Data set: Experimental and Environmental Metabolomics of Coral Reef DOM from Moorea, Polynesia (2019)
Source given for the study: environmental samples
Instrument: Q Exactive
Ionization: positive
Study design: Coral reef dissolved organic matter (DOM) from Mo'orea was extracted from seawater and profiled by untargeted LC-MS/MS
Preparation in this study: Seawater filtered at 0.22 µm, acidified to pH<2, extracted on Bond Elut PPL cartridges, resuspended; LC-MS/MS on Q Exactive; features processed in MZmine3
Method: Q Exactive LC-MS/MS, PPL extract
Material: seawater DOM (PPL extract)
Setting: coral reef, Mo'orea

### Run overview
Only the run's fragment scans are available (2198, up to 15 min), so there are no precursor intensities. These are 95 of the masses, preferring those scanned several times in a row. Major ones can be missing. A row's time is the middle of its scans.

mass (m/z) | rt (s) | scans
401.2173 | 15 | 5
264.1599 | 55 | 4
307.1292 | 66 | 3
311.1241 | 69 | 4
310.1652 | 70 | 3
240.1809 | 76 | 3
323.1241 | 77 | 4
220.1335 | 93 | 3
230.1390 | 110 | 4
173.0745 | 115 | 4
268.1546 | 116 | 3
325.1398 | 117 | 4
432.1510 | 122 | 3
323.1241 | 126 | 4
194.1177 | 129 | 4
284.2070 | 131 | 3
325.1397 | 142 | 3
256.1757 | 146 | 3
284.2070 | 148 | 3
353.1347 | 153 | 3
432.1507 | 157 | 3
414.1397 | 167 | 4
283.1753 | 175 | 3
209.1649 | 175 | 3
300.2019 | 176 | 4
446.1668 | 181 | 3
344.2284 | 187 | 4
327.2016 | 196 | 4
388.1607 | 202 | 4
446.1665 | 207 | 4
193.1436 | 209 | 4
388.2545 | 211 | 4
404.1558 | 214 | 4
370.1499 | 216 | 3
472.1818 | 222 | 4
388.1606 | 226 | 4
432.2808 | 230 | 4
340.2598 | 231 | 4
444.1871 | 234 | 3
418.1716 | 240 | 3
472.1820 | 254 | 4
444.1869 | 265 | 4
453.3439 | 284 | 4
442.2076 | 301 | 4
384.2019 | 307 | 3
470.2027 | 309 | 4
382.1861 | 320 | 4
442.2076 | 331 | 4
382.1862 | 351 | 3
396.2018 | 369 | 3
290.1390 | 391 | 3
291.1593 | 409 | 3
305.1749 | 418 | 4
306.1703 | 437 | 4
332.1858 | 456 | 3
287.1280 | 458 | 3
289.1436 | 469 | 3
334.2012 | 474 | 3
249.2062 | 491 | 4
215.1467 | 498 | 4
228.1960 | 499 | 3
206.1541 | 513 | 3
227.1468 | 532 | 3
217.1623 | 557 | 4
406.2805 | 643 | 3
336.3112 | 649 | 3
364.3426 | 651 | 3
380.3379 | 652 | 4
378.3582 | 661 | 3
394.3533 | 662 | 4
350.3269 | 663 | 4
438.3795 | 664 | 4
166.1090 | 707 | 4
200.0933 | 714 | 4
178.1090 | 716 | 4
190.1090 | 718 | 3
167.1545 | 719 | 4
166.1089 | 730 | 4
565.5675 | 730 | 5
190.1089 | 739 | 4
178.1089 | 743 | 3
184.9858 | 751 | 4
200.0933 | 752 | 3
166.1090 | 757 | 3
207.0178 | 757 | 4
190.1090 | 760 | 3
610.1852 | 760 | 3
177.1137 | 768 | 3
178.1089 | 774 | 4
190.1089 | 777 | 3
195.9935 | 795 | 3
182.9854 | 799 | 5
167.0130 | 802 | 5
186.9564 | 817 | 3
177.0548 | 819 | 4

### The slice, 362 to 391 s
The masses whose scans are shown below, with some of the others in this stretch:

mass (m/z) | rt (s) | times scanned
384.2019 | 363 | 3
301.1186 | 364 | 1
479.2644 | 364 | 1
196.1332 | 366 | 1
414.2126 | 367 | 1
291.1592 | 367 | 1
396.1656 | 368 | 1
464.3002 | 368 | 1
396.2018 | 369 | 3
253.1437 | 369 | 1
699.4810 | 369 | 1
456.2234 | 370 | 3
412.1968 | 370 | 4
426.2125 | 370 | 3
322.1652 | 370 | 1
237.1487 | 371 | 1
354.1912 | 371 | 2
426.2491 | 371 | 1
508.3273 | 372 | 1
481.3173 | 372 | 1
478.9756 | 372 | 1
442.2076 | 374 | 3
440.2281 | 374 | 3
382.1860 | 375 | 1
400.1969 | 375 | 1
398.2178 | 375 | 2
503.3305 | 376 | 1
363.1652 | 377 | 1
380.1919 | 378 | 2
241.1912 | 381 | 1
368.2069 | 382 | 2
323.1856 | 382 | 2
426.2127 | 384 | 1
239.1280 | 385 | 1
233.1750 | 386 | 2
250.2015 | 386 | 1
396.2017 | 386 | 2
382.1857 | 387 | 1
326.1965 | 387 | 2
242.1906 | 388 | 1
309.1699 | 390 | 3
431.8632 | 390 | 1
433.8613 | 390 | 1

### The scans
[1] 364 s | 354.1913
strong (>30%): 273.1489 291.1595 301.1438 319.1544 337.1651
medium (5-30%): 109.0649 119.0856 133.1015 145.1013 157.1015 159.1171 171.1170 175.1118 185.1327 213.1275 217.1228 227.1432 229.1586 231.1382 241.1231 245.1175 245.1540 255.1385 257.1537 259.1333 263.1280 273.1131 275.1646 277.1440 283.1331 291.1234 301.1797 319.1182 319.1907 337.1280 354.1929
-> The ion is C18H28NO6+.
Peaks:
  354.1929 C18H28NO6+ (precursor)
  337.1651 C18H25O6+ loss of NH3
  319.1544 C18H23O5+ loss of H2O + NH3
  301.1438 C18H21O4+ loss of 2 H2O + NH3
  291.1595 C17H23O4+ loss of CH5NO2
  291.1234 C16H19O5+
  283.1331 C18H19O3+
  277.1440 C16H21O4+ loss of C2H7NO2
  275.1646 C17H23O3+ loss of CH5NO3
  273.1489 C17H21O3+
  273.1131 C16H17O4+
  263.1280 C15H19O4+ loss of C3H9NO2
  259.1333 C16H19O3+
  257.1537 C17H21O2+
  255.1385 C17H19O2+
  245.1540 C16H21O2+
  245.1175 C15H17O3+
  241.1231 C16H17O2+
  231.1382 C15H19O2+
  229.1586 C16H21O+
  227.1432 C16H19O+
  217.1228 C14H17O2+
  213.1275 C15H17O+
  185.1327 C14H17+
  175.1118 C12H15O+
  171.1170 C13H15+
  159.1171 C12H15+
  157.1015 C12H13+
  145.1013 C11H13+
  133.1015 C10H13+
  119.0856 C9H11+
  109.0649 C7H9O+

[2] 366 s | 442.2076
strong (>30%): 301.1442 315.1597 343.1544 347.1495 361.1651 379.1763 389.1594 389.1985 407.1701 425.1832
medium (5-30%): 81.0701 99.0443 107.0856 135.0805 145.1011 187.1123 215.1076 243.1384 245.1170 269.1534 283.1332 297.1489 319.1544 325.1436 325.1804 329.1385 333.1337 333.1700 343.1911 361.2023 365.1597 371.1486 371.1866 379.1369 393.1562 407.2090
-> Ion C21H32NO9+, likely [M+NH4]+ of C21H28O9; structure open.
Peaks:
  407.1701 C21H27O8+ loss of H2O + NH3
  393.1562 C20H25O8+
  389.1594 C21H25O7+ loss of 2 H2O + NH3
  379.1763 C20H27O7+ loss of CH5NO2
  371.1486 C21H23O6+
  365.1597 C19H25O7+ loss of C2H7NO2
  361.1651 C20H25O6+
  347.1495 C19H23O6+
  343.1544 C20H23O5+
  333.1700 C19H25O5+
  333.1337 C18H21O6+
  329.1385 C19H21O5+
  325.1436 C20H21O4+
  319.1544 C18H23O5+
  315.1597 C19H23O4+
  301.1442 C18H21O4+
  297.1489 C19H21O3+
  283.1332 C18H19O3+
  269.1534 C18H21O2+
  245.1170 C15H17O3+
  243.1384 C16H19O2+
  215.1076 C14H15O2+
  187.1123 C13H15O+
  145.1011 C11H13+
  135.0805 C9H11O+
  107.0856 C8H11+
  99.0443 C5H7O2+
  81.0701 C6H9+

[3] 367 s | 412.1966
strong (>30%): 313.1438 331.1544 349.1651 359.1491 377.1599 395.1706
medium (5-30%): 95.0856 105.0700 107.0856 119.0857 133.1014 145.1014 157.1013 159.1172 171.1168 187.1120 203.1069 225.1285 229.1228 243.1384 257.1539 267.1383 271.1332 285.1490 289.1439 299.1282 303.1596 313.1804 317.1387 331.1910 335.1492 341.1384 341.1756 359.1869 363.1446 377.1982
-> Ion C20H30NO8+, likely [M+NH4]+ of C20H26O8; structure open.
Peaks:
  395.1706 C20H27O8+ loss of NH3
  377.1599 C20H25O7+ loss of H2O + NH3
  363.1446 C19H23O7+
  359.1491 C20H23O6+ loss of 2 H2O + NH3
  349.1651 C19H25O6+ loss of CH5NO2
  341.1384 C20H21O5+
  335.1492 C18H23O6+ loss of C2H7NO2
  331.1544 C19H23O5+
  317.1387 C18H21O5+
  313.1438 C19H21O4+
  303.1596 C18H23O4+
  299.1282 C18H19O4+
  289.1439 C17H21O4+
  285.1490 C18H21O3+
  271.1332 C17H19O3+
  267.1383 C18H19O2+
  257.1539 C17H21O2+
  243.1384 C16H19O2+
  229.1228 C15H17O2+
  225.1285 C16H17O+
  203.1069 C13H15O2+
  187.1120 C13H15O+
  171.1168 C13H15+
  159.1172 C12H15+
  157.1013 C12H13+
  145.1014 C11H13+
  133.1014 C10H13+
  119.0857 C9H11+
  107.0856 C8H11+
  105.0700 C8H9+
  95.0856 C7H11+

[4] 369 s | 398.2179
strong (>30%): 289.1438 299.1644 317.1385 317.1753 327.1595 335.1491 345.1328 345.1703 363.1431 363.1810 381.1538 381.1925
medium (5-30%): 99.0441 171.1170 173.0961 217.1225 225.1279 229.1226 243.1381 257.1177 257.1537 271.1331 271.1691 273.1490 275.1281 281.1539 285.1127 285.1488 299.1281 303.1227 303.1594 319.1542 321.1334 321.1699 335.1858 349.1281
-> Ion C20H32NO7+, likely [M+NH4]+ of C20H28O7; structure open.
Peaks:
  381.1925 C20H29O7+ loss of NH3
  363.1810 C20H27O6+ loss of H2O + NH3
  345.1703 C20H25O5+ loss of 2 H2O + NH3
  335.1858 C19H27O5+ loss of CH5NO2
  335.1491 C18H23O6+
  327.1595 C20H23O4+
  321.1699 C18H25O5+ loss of C2H7NO2
  321.1334 C17H21O6+
  319.1542 C18H23O5+
  317.1753 C19H25O4+
  317.1385 C18H21O5+
  303.1594 C18H23O4+
  303.1227 C17H19O5+
  299.1644 C19H23O3+
  299.1281 C18H19O4+
  289.1438 C17H21O4+
  285.1488 C18H21O3+
  285.1127 C17H17O4+
  281.1539 C19H21O2+
  273.1490 C17H21O3+
  271.1691 C18H23O2+
  271.1331 C17H19O3+
  257.1537 C17H21O2+
  217.1225 C14H17O2+
  173.0961 C12H13O+
  171.1170 C13H15+
  99.0441 C5H7O2+

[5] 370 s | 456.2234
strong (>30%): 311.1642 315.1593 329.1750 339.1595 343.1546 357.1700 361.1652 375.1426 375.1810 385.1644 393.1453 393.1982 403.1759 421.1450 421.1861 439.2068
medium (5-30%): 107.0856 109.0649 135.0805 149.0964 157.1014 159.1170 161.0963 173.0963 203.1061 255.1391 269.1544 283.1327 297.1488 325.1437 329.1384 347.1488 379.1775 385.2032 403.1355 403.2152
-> Ion C22H34NO9+, likely [M+NH4]+ of C22H30O9; structure open.
Peaks:
  421.1861 C22H29O8+ loss of H2O + NH3
  403.1759 C22H27O7+ loss of 2 H2O + NH3
  385.1644 C22H25O6+
  375.1810 C21H27O6+
  361.1652 C20H25O6+
  357.1700 C21H25O5+
  347.1488 C19H23O6+
  343.1546 C20H23O5+
  339.1595 C21H23O4+
  329.1750 C20H25O4+
  329.1384 C19H21O5+
  325.1437 C20H21O4+
  315.1593 C19H23O4+
  311.1642 C20H23O3+
  297.1488 C19H21O3+
  203.1061 C13H15O2+
  173.0963 C12H13O+
  161.0963 C11H13O+
  159.1170 C12H15+
  157.1014 C12H13+
  149.0964 C10H13O+
  135.0805 C9H11O+
  109.0649 C7H9O+
  107.0856 C8H11+

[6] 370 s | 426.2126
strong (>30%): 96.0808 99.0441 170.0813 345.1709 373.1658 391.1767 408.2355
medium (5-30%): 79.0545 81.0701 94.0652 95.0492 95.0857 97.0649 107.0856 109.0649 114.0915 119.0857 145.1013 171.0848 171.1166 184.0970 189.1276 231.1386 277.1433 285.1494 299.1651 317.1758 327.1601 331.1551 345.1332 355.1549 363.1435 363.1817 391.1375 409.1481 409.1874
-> The ion is C21H32NO8+.
Peaks:
  409.1874 C21H29O8+ loss of NH3
  391.1767 C21H27O7+ loss of H2O + NH3
  373.1658 C21H25O6+ loss of 2 H2O + NH3
  363.1817 C20H27O6+ loss of CH5NO2
  363.1435 C19H23O7+
  355.1549 C21H23O5+
  345.1709 C20H25O5+
  345.1332 C19H21O6+
  331.1551 C19H23O5+
  327.1601 C20H23O4+
  317.1758 C19H25O4+
  299.1651 C19H23O3+
  285.1494 C18H21O3+
  277.1433 C16H21O4+
  231.1386 C15H19O2+
  189.1276 C13H17O+
  184.0970 C9H14NO3+
  171.1166 C13H15+
  170.0813 C8H12NO3+
  145.1013 C11H13+
  119.0857 C9H11+
  109.0649 C7H9O+
  107.0856 C8H11+
  99.0441 C5H7O2+
  97.0649 C6H9O+
  95.0857 C7H11+
  95.0492 C6H7O+
  81.0701 C6H9+
  79.0545 C6H7+

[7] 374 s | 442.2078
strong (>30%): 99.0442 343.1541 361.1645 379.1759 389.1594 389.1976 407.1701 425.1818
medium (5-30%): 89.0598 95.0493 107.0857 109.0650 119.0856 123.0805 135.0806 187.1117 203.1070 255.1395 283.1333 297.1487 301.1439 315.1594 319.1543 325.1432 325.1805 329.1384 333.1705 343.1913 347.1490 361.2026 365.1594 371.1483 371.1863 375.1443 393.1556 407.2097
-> Ion C21H32NO9+, likely [M+NH4]+ of C21H28O9; structure open.
Peaks:
  425.1818 C21H29O9+ loss of NH3
  407.1701 C21H27O8+ loss of H2O + NH3
  393.1556 C20H25O8+
  389.1594 C21H25O7+ loss of 2 H2O + NH3
  379.1759 C20H27O7+ loss of CH5NO2
  375.1443 C20H23O7+
  371.1483 C21H23O6+
  365.1594 C19H25O7+ loss of C2H7NO2
  361.1645 C20H25O6+
  347.1490 C19H23O6+
  343.1541 C20H23O5+
  333.1705 C19H25O5+
  329.1384 C19H21O5+
  325.1432 C20H21O4+
  319.1543 C18H23O5+
  315.1594 C19H23O4+
  301.1439 C18H21O4+
  297.1487 C19H21O3+
  283.1333 C18H19O3+
  203.1070 C13H15O2+
  187.1117 C13H15O+
  135.0806 C9H11O+
  123.0805 C8H11O+
  119.0856 C9H11+
  109.0650 C7H9O+
  107.0857 C8H11+
  99.0442 C5H7O2+
  95.0493 C6H7O+
  89.0598 C4H9O2+

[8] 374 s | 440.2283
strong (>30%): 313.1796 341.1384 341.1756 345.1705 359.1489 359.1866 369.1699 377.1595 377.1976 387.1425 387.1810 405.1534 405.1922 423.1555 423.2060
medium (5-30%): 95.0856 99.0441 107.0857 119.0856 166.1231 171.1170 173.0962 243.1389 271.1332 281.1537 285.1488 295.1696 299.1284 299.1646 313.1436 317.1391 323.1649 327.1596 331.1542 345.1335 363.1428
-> The ion is C22H34NO8+.
Peaks:
  405.1922 C22H29O7+ loss of H2O + NH3
  387.1810 C22H27O6+ loss of 2 H2O + NH3
  377.1976 C21H29O6+ loss of CH5NO2
  377.1595 C20H25O7+
  369.1699 C22H25O5+
  359.1866 C21H27O5+
  359.1489 C20H23O6+
  345.1705 C20H25O5+
  345.1335 C19H21O6+
  341.1756 C21H25O4+
  341.1384 C20H21O5+
  331.1542 C19H23O5+
  327.1596 C20H23O4+
  323.1649 C21H23O3+
  313.1796 C20H25O3+
  313.1436 C19H21O4+
  299.1646 C19H23O3+
  295.1696 C20H23O2+
  281.1537 C19H21O2+
  243.1389 C16H19O2+
  173.0962 C12H13O+
  171.1170 C13H15+
  166.1231 C10H16NO+
  119.0856 C9H11+
  107.0857 C8H11+
  99.0441 C5H7O2+
  95.0856 C7H11+

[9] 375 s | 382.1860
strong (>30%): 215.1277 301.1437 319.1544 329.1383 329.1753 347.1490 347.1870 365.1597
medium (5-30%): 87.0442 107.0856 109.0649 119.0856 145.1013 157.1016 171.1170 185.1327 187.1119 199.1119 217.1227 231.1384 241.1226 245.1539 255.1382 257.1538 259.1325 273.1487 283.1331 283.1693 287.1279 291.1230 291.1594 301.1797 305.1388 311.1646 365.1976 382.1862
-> The ion is C19H28NO7+.
Peaks:
  382.1862 C19H28NO7+ (precursor)
  365.1597 C19H25O7+ loss of NH3
  347.1490 C19H23O6+ loss of H2O + NH3
  329.1383 C19H21O5+ loss of 2 H2O + NH3
  319.1544 C18H23O5+ loss of CH5NO2
  305.1388 C17H21O5+ loss of C2H7NO2
  301.1437 C18H21O4+
  291.1594 C17H23O4+ loss of C2H5NO3
  291.1230 C16H19O5+ loss of C3H9NO2
  287.1279 C17H19O4+
  283.1331 C18H19O3+
  273.1487 C17H21O3+
  259.1325 C16H19O3+
  257.1538 C17H21O2+
  255.1382 C17H19O2+
  245.1539 C16H21O2+
  241.1226 C16H17O2+
  231.1384 C15H19O2+
  217.1227 C14H17O2+
  215.1277 C11H19O4+
  199.1119 C14H15O+
  187.1119 C13H15O+
  185.1327 C14H17+
  171.1170 C13H15+
  157.1016 C12H13+
  145.1013 C11H13+
  119.0856 C9H11+
  109.0649 C7H9O+
  107.0856 C8H11+
  87.0442 C4H7O2+

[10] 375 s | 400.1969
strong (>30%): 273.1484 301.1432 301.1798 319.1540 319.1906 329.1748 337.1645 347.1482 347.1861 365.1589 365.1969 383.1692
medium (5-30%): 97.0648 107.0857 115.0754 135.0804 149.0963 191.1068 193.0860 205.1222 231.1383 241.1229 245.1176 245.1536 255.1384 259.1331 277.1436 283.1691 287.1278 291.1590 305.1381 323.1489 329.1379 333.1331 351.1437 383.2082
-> Ion C19H30NO8+, likely [M+NH4]+ of C19H26O8; structure open.
Peaks:
  383.1692 C19H27O8+ loss of NH3
  365.1589 C19H25O7+ loss of H2O + NH3
  351.1437 C18H23O7+
  337.1645 C18H25O6+ loss of CH5NO2
  333.1331 C18H21O6+
  329.1379 C19H21O5+
  323.1489 C17H23O6+ loss of C2H7NO2
  319.1540 C18H23O5+
  305.1381 C17H21O5+
  301.1432 C18H21O4+
  291.1590 C17H23O4+
  287.1278 C17H19O4+
  277.1436 C16H21O4+
  273.1484 C17H21O3+
  259.1331 C16H19O3+
  255.1384 C17H19O2+
  245.1536 C16H21O2+
  241.1229 C16H17O2+
  231.1383 C15H19O2+
  205.1222 C13H17O2+
  193.0860 C11H13O3+
  191.1068 C12H15O2+
  149.0963 C10H13O+
  135.0804 C9H11O+
  115.0754 C6H11O2+
  107.0857 C8H11+
  97.0648 C6H9O+

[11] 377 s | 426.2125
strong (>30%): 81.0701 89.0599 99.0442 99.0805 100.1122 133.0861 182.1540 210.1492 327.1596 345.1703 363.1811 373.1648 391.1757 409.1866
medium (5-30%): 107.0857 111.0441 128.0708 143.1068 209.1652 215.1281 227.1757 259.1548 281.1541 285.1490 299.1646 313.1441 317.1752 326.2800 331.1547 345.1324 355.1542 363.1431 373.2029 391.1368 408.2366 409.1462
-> The ion is C21H32NO8+.
Peaks:
  409.1866 C21H29O8+ loss of NH3
  391.1757 C21H27O7+ loss of H2O + NH3
  373.1648 C21H25O6+ loss of 2 H2O + NH3
  363.1811 C20H27O6+ loss of CH5NO2
  363.1431 C19H23O7+
  355.1542 C21H23O5+
  345.1703 C20H25O5+
  331.1547 C19H23O5+
  327.1596 C20H23O4+
  317.1752 C19H25O4+
  313.1441 C19H21O4+
  299.1646 C19H23O3+
  285.1490 C18H21O3+
  281.1541 C19H21O2+
  259.1548 C13H23O5+
  215.1281 C11H19O4+
  210.1492 C12H20NO2+
  182.1540 C11H20NO+
  143.1068 C8H15O2+
  133.0861 C6H13O3+
  111.0441 C6H7O2+
  107.0857 C8H11+
  99.0805 C6H11O+
  99.0442 C5H7O2+
  89.0599 C4H9O2+
  81.0701 C6H9+

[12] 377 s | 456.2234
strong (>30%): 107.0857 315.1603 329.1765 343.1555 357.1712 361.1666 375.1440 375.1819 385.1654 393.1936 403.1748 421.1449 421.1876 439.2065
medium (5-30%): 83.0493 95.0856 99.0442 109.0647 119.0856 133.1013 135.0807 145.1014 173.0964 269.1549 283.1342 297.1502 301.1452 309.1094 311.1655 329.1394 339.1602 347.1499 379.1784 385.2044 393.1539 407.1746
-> Ion C22H34NO9+, likely [M+NH4]+ of C22H30O9; structure open.
Peaks:
  421.1876 C22H29O8+ loss of H2O + NH3
  403.1748 C22H27O7+ loss of 2 H2O + NH3
  393.1539 C20H25O8+
  385.1654 C22H25O6+
  375.1819 C21H27O6+
  375.1440 C20H23O7+
  357.1712 C21H25O5+
  347.1499 C19H23O6+
  343.1555 C20H23O5+
  339.1602 C21H23O4+
  329.1394 C19H21O5+
  315.1603 C19H23O4+
  311.1655 C20H23O3+
  173.0964 C12H13O+
  145.1014 C11H13+
  135.0807 C9H11O+
  133.1013 C10H13+
  119.0856 C9H11+
  109.0647 C7H9O+
  107.0857 C8H11+
  99.0442 C5H7O2+
  95.0856 C7H11+
  83.0493 C5H7O+

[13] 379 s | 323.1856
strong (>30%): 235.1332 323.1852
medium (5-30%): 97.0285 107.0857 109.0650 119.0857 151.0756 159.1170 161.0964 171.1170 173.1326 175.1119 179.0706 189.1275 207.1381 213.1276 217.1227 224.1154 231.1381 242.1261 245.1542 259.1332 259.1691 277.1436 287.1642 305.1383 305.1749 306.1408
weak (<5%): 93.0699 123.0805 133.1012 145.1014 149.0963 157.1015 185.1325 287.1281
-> The ion is C18H27O5+.
Peaks:
  323.1852 C18H27O5+ (precursor)
  305.1749 C18H25O4+ loss of H2O
  287.1642 C18H23O3+ loss of 2 H2O
  277.1436 C16H21O4+ loss of C2H6O
  259.1691 C17H23O2+ loss of CH2O2 + H2O
  259.1332 C16H19O3+
  245.1542 C16H21O2+ loss of C2H6O3
  235.1332 C14H19O3+ loss of C4H8O2
  231.1381 C15H19O2+ loss of C3H8O3
  217.1227 C14H17O2+
  213.1276 C15H17O+
  207.1381 C13H19O2+
  189.1275 C13H17O+
  185.1325 C14H17+
  179.0706 C10H11O3+
  175.1119 C12H15O+
  173.1326 C13H17+
  171.1170 C13H15+
  161.0964 C11H13O+
  159.1170 C12H15+
  157.1015 C12H13+
  151.0756 C9H11O2+
  149.0963 C10H13O+
  145.1014 C11H13+
  133.1012 C10H13+
  123.0805 C8H11O+
  119.0857 C9H11+
  109.0650 C7H9O+
  107.0857 C8H11+
  97.0285 C5H5O2+
  93.0699 C7H9+

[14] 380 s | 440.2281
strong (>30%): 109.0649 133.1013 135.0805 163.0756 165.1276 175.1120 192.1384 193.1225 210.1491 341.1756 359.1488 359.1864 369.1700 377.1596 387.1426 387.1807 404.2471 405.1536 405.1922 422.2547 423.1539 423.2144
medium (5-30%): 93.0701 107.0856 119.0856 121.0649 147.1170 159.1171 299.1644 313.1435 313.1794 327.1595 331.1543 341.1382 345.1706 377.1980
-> The ion is C22H34NO8+.
Peaks:
  405.1922 C22H29O7+ loss of H2O + NH3
  387.1807 C22H27O6+ loss of 2 H2O + NH3
  377.1596 C20H25O7+
  369.1700 C22H25O5+
  359.1864 C21H27O5+
  359.1488 C20H23O6+
  345.1706 C20H25O5+
  341.1756 C21H25O4+
  341.1382 C20H21O5+
  331.1543 C19H23O5+
  327.1595 C20H23O4+
  313.1794 C20H25O3+
  313.1435 C19H21O4+
  299.1644 C19H23O3+
  210.1491 C12H20NO2+
  193.1225 C12H17O2+
  192.1384 C12H18NO+
  175.1120 C12H15O+
  165.1276 C11H17O+
  163.0756 C10H11O2+
  159.1171 C12H15+
  147.1170 C11H15+
  135.0805 C9H11O+
  133.1013 C10H13+
  121.0649 C8H9O+
  119.0856 C9H11+
  109.0649 C7H9O+
  107.0856 C8H11+
  93.0701 C7H9+

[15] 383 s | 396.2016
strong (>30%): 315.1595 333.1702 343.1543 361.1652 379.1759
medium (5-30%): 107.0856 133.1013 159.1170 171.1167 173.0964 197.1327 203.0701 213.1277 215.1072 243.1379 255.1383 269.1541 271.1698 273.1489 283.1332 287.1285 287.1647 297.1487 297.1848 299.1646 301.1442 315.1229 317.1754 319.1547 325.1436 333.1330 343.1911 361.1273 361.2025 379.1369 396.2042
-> Ion C20H30NO7+, likely [M+NH4]+ of C20H26O7; structure open.
Peaks:
  396.2042 C20H30NO7+ (precursor)
  379.1759 C20H27O7+ loss of NH3
  361.1652 C20H25O6+ loss of H2O + NH3
  343.1543 C20H23O5+ loss of 2 H2O + NH3
  333.1702 C19H25O5+ loss of CH5NO2
  333.1330 C18H21O6+
  325.1436 C20H21O4+
  319.1547 C18H23O5+ loss of C2H7NO2
  317.1754 C19H25O4+ loss of CH5NO3
  315.1595 C19H23O4+
  315.1229 C18H19O5+
  301.1442 C18H21O4+
  299.1646 C19H23O3+
  297.1487 C19H21O3+
  287.1647 C18H23O3+
  287.1285 C17H19O4+
  283.1332 C18H19O3+
  273.1489 C17H21O3+
  271.1698 C18H23O2+
  269.1541 C18H21O2+
  255.1383 C17H19O2+
  243.1379 C16H19O2+
  215.1072 C14H15O2+
  213.1277 C15H17O+
  203.0701 C12H11O3+
  197.1327 C15H17+
  173.0964 C12H13O+
  171.1167 C13H15+
  159.1170 C12H15+
  133.1013 C10H13+
  107.0856 C8H11+

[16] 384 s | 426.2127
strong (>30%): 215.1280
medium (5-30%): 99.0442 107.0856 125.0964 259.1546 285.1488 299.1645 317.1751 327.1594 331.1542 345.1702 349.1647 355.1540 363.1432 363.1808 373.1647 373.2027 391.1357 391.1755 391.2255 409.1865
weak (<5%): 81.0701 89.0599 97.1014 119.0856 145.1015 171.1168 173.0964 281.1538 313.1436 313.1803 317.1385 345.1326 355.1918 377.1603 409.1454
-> Ion C21H32NO8+, likely [M+NH4]+ of C21H28O8; structure open.
Peaks:
  409.1865 C21H29O8+ loss of NH3
  391.1755 C21H27O7+ loss of H2O + NH3
  377.1603 C20H25O7+
  373.1647 C21H25O6+ loss of 2 H2O + NH3
  363.1808 C20H27O6+ loss of CH5NO2
  363.1432 C19H23O7+
  355.1540 C21H23O5+
  349.1647 C19H25O6+ loss of C2H7NO2
  345.1702 C20H25O5+
  345.1326 C19H21O6+
  331.1542 C19H23O5+
  327.1594 C20H23O4+
  317.1751 C19H25O4+
  317.1385 C18H21O5+
  313.1803 C20H25O3+
  313.1436 C19H21O4+
  299.1645 C19H23O3+
  285.1488 C18H21O3+
  281.1538 C19H21O2+
  259.1546 C13H23O5+
  215.1280 C11H19O4+
  173.0964 C12H13O+
  171.1168 C13H15+
  145.1015 C11H13+
  125.0964 C8H13O+
  119.0856 C9H11+
  107.0856 C8H11+
  99.0442 C5H7O2+
  97.1014 C7H13+
  89.0599 C4H9O2+
  81.0701 C6H9+

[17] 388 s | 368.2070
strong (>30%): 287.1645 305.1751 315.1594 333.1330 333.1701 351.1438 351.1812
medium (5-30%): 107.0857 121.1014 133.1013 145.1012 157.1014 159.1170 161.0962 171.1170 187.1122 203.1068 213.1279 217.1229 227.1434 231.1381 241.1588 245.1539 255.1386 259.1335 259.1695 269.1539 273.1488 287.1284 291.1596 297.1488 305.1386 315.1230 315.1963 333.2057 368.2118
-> Ion C19H30NO6+, likely [M+NH4]+ of C19H26O6; structure open.
Peaks:
  351.1812 C19H27O6+ loss of NH3
  333.1701 C19H25O5+ loss of H2O + NH3
  315.1594 C19H23O4+ loss of 2 H2O + NH3
  305.1751 C18H25O4+ loss of CH5NO2
  305.1386 C17H21O5+
  297.1488 C19H21O3+
  291.1596 C17H23O4+ loss of C2H7NO2
  287.1645 C18H23O3+
  287.1284 C17H19O4+
  273.1488 C17H21O3+
  269.1539 C18H21O2+
  259.1695 C17H23O2+
  259.1335 C16H19O3+
  255.1386 C17H19O2+
  245.1539 C16H21O2+
  241.1588 C17H21O+
  231.1381 C15H19O2+
  227.1434 C16H19O+
  217.1229 C14H17O2+
  203.1068 C13H15O2+
  187.1122 C13H15O+
  171.1170 C13H15+
  161.0962 C11H13O+
  159.1170 C12H15+
  157.1014 C12H13+
  145.1012 C11H13+
  133.1013 C10H13+
  121.1014 C9H13+
  107.0857 C8H11+

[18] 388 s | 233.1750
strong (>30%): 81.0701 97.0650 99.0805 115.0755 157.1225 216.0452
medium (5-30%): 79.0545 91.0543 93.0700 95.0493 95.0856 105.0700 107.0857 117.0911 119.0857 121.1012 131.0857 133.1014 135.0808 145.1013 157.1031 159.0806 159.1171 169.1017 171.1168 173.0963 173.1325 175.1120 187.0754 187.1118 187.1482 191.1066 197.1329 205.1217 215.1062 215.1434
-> The ion is C12H25O4+.
Peaks:
  157.1225 C9H17O2+ loss of C3H8O2
  145.1013 C11H13+
  135.0808 C9H11O+
  133.1014 C10H13+
  131.0857 C10H11+
  121.1012 C9H13+
  119.0857 C9H11+
  117.0911 C6H13O2+
  115.0755 C6H11O2+
  107.0857 C8H11+
  105.0700 C8H9+
  99.0805 C6H11O+
  97.0650 C6H9O+
  95.0856 C7H11+
  95.0493 C6H7O+
  93.0700 C7H9+
  91.0543 C7H7+
  81.0701 C6H9+
  79.0545 C6H7+

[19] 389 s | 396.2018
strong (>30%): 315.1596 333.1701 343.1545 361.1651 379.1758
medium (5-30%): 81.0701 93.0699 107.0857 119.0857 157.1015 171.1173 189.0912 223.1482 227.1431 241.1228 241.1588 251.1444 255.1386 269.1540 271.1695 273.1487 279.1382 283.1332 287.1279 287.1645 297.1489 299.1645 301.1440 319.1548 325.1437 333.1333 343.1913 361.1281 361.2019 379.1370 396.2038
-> Ion C20H30NO7+, likely [M+NH4]+ of C20H26O7; structure open.
Peaks:
  396.2038 C20H30NO7+ (precursor)
  379.1758 C20H27O7+ loss of NH3
  361.1651 C20H25O6+ loss of H2O + NH3
  343.1545 C20H23O5+ loss of 2 H2O + NH3
  333.1701 C19H25O5+ loss of CH5NO2
  333.1333 C18H21O6+
  325.1437 C20H21O4+
  319.1548 C18H23O5+ loss of C2H7NO2
  315.1596 C19H23O4+
  301.1440 C18H21O4+
  299.1645 C19H23O3+
  297.1489 C19H21O3+
  287.1645 C18H23O3+
  287.1279 C17H19O4+
  283.1332 C18H19O3+
  279.1382 C19H19O2+
  273.1487 C17H21O3+
  271.1695 C18H23O2+
  269.1540 C18H21O2+
  255.1386 C17H19O2+
  241.1588 C17H21O+
  227.1431 C16H19O+
  223.1482 C17H19+
  189.0912 C12H13O2+
  171.1173 C13H15+
  157.1015 C12H13+
  119.0857 C9H11+
  107.0857 C8H11+
  93.0699 C7H9+
  81.0701 C6H9+

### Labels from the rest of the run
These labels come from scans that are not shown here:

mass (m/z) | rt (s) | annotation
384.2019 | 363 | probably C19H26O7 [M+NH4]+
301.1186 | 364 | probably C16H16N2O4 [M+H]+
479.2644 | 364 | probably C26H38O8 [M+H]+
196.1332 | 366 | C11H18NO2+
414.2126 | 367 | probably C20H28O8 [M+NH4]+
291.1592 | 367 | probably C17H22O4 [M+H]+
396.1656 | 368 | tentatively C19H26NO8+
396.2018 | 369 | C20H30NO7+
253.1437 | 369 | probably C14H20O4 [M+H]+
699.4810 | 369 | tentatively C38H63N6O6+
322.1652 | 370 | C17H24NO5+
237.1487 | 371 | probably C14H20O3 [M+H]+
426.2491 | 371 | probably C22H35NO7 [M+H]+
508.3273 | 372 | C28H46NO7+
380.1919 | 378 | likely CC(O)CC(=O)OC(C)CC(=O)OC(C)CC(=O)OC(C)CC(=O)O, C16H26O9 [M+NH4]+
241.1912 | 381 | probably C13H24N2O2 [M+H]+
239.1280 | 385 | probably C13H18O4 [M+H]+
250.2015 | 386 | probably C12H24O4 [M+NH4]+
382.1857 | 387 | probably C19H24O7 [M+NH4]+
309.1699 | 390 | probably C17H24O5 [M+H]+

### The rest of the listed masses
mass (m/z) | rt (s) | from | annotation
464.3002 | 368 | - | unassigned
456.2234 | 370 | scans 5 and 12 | probably C22H30O9 [M+NH4]+
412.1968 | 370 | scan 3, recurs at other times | probably C20H26O8 [M+NH4]+ (perhaps background, or a peak's tail)
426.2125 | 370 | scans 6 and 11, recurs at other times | C21H32NO8+ (perhaps background, or a peak's tail)
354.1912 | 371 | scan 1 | C18H28NO6+
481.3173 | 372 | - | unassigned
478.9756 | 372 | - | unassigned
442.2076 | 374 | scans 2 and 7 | probably C21H28O9 [M+NH4]+
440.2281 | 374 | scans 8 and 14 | C22H34NO8+
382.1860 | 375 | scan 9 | C19H28NO7+
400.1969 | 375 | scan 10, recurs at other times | probably C19H26O8 [M+NH4]+ (perhaps background, or a peak's tail)
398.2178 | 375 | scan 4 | probably C20H28O7 [M+NH4]+
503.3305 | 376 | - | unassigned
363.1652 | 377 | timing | probably [M+H]+ of the molecule that gives 380.1919 (C16H26O9)
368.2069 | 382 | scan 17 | probably C19H26O6 [M+NH4]+
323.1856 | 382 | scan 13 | C18H27O5+
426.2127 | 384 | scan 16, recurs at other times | probably C21H28O8 [M+NH4]+ (perhaps background, or a peak's tail)
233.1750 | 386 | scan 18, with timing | probably [M+H]+ of the molecule that gives 250.2015 (C12H24O4)
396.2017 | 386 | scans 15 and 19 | probably C20H26O7 [M+NH4]+
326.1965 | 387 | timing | probably [M+NH4]+ of the molecule that gives 309.1699 (C17H24O5)
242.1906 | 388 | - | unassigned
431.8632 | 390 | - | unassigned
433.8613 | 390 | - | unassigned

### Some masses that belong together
- At 378 s, 2 masses probably come from one molecule, likely CC(O)CC(=O)OC(C)CC(=O)OC(C)CC(=O)OC(C)CC(=O)O (C16H26O9): 380.1919 [M+NH4]+ and 363.1652 [M+H]+.
- At 386 s, 2 masses probably come from one molecule, C12H24O4: 250.2015 [M+NH4]+ and 233.1750 [M+H]+.
- At 390 s, 2 masses probably come from one molecule, C17H24O5: 309.1699 [M+H]+ and 326.1965 [M+NH4]+.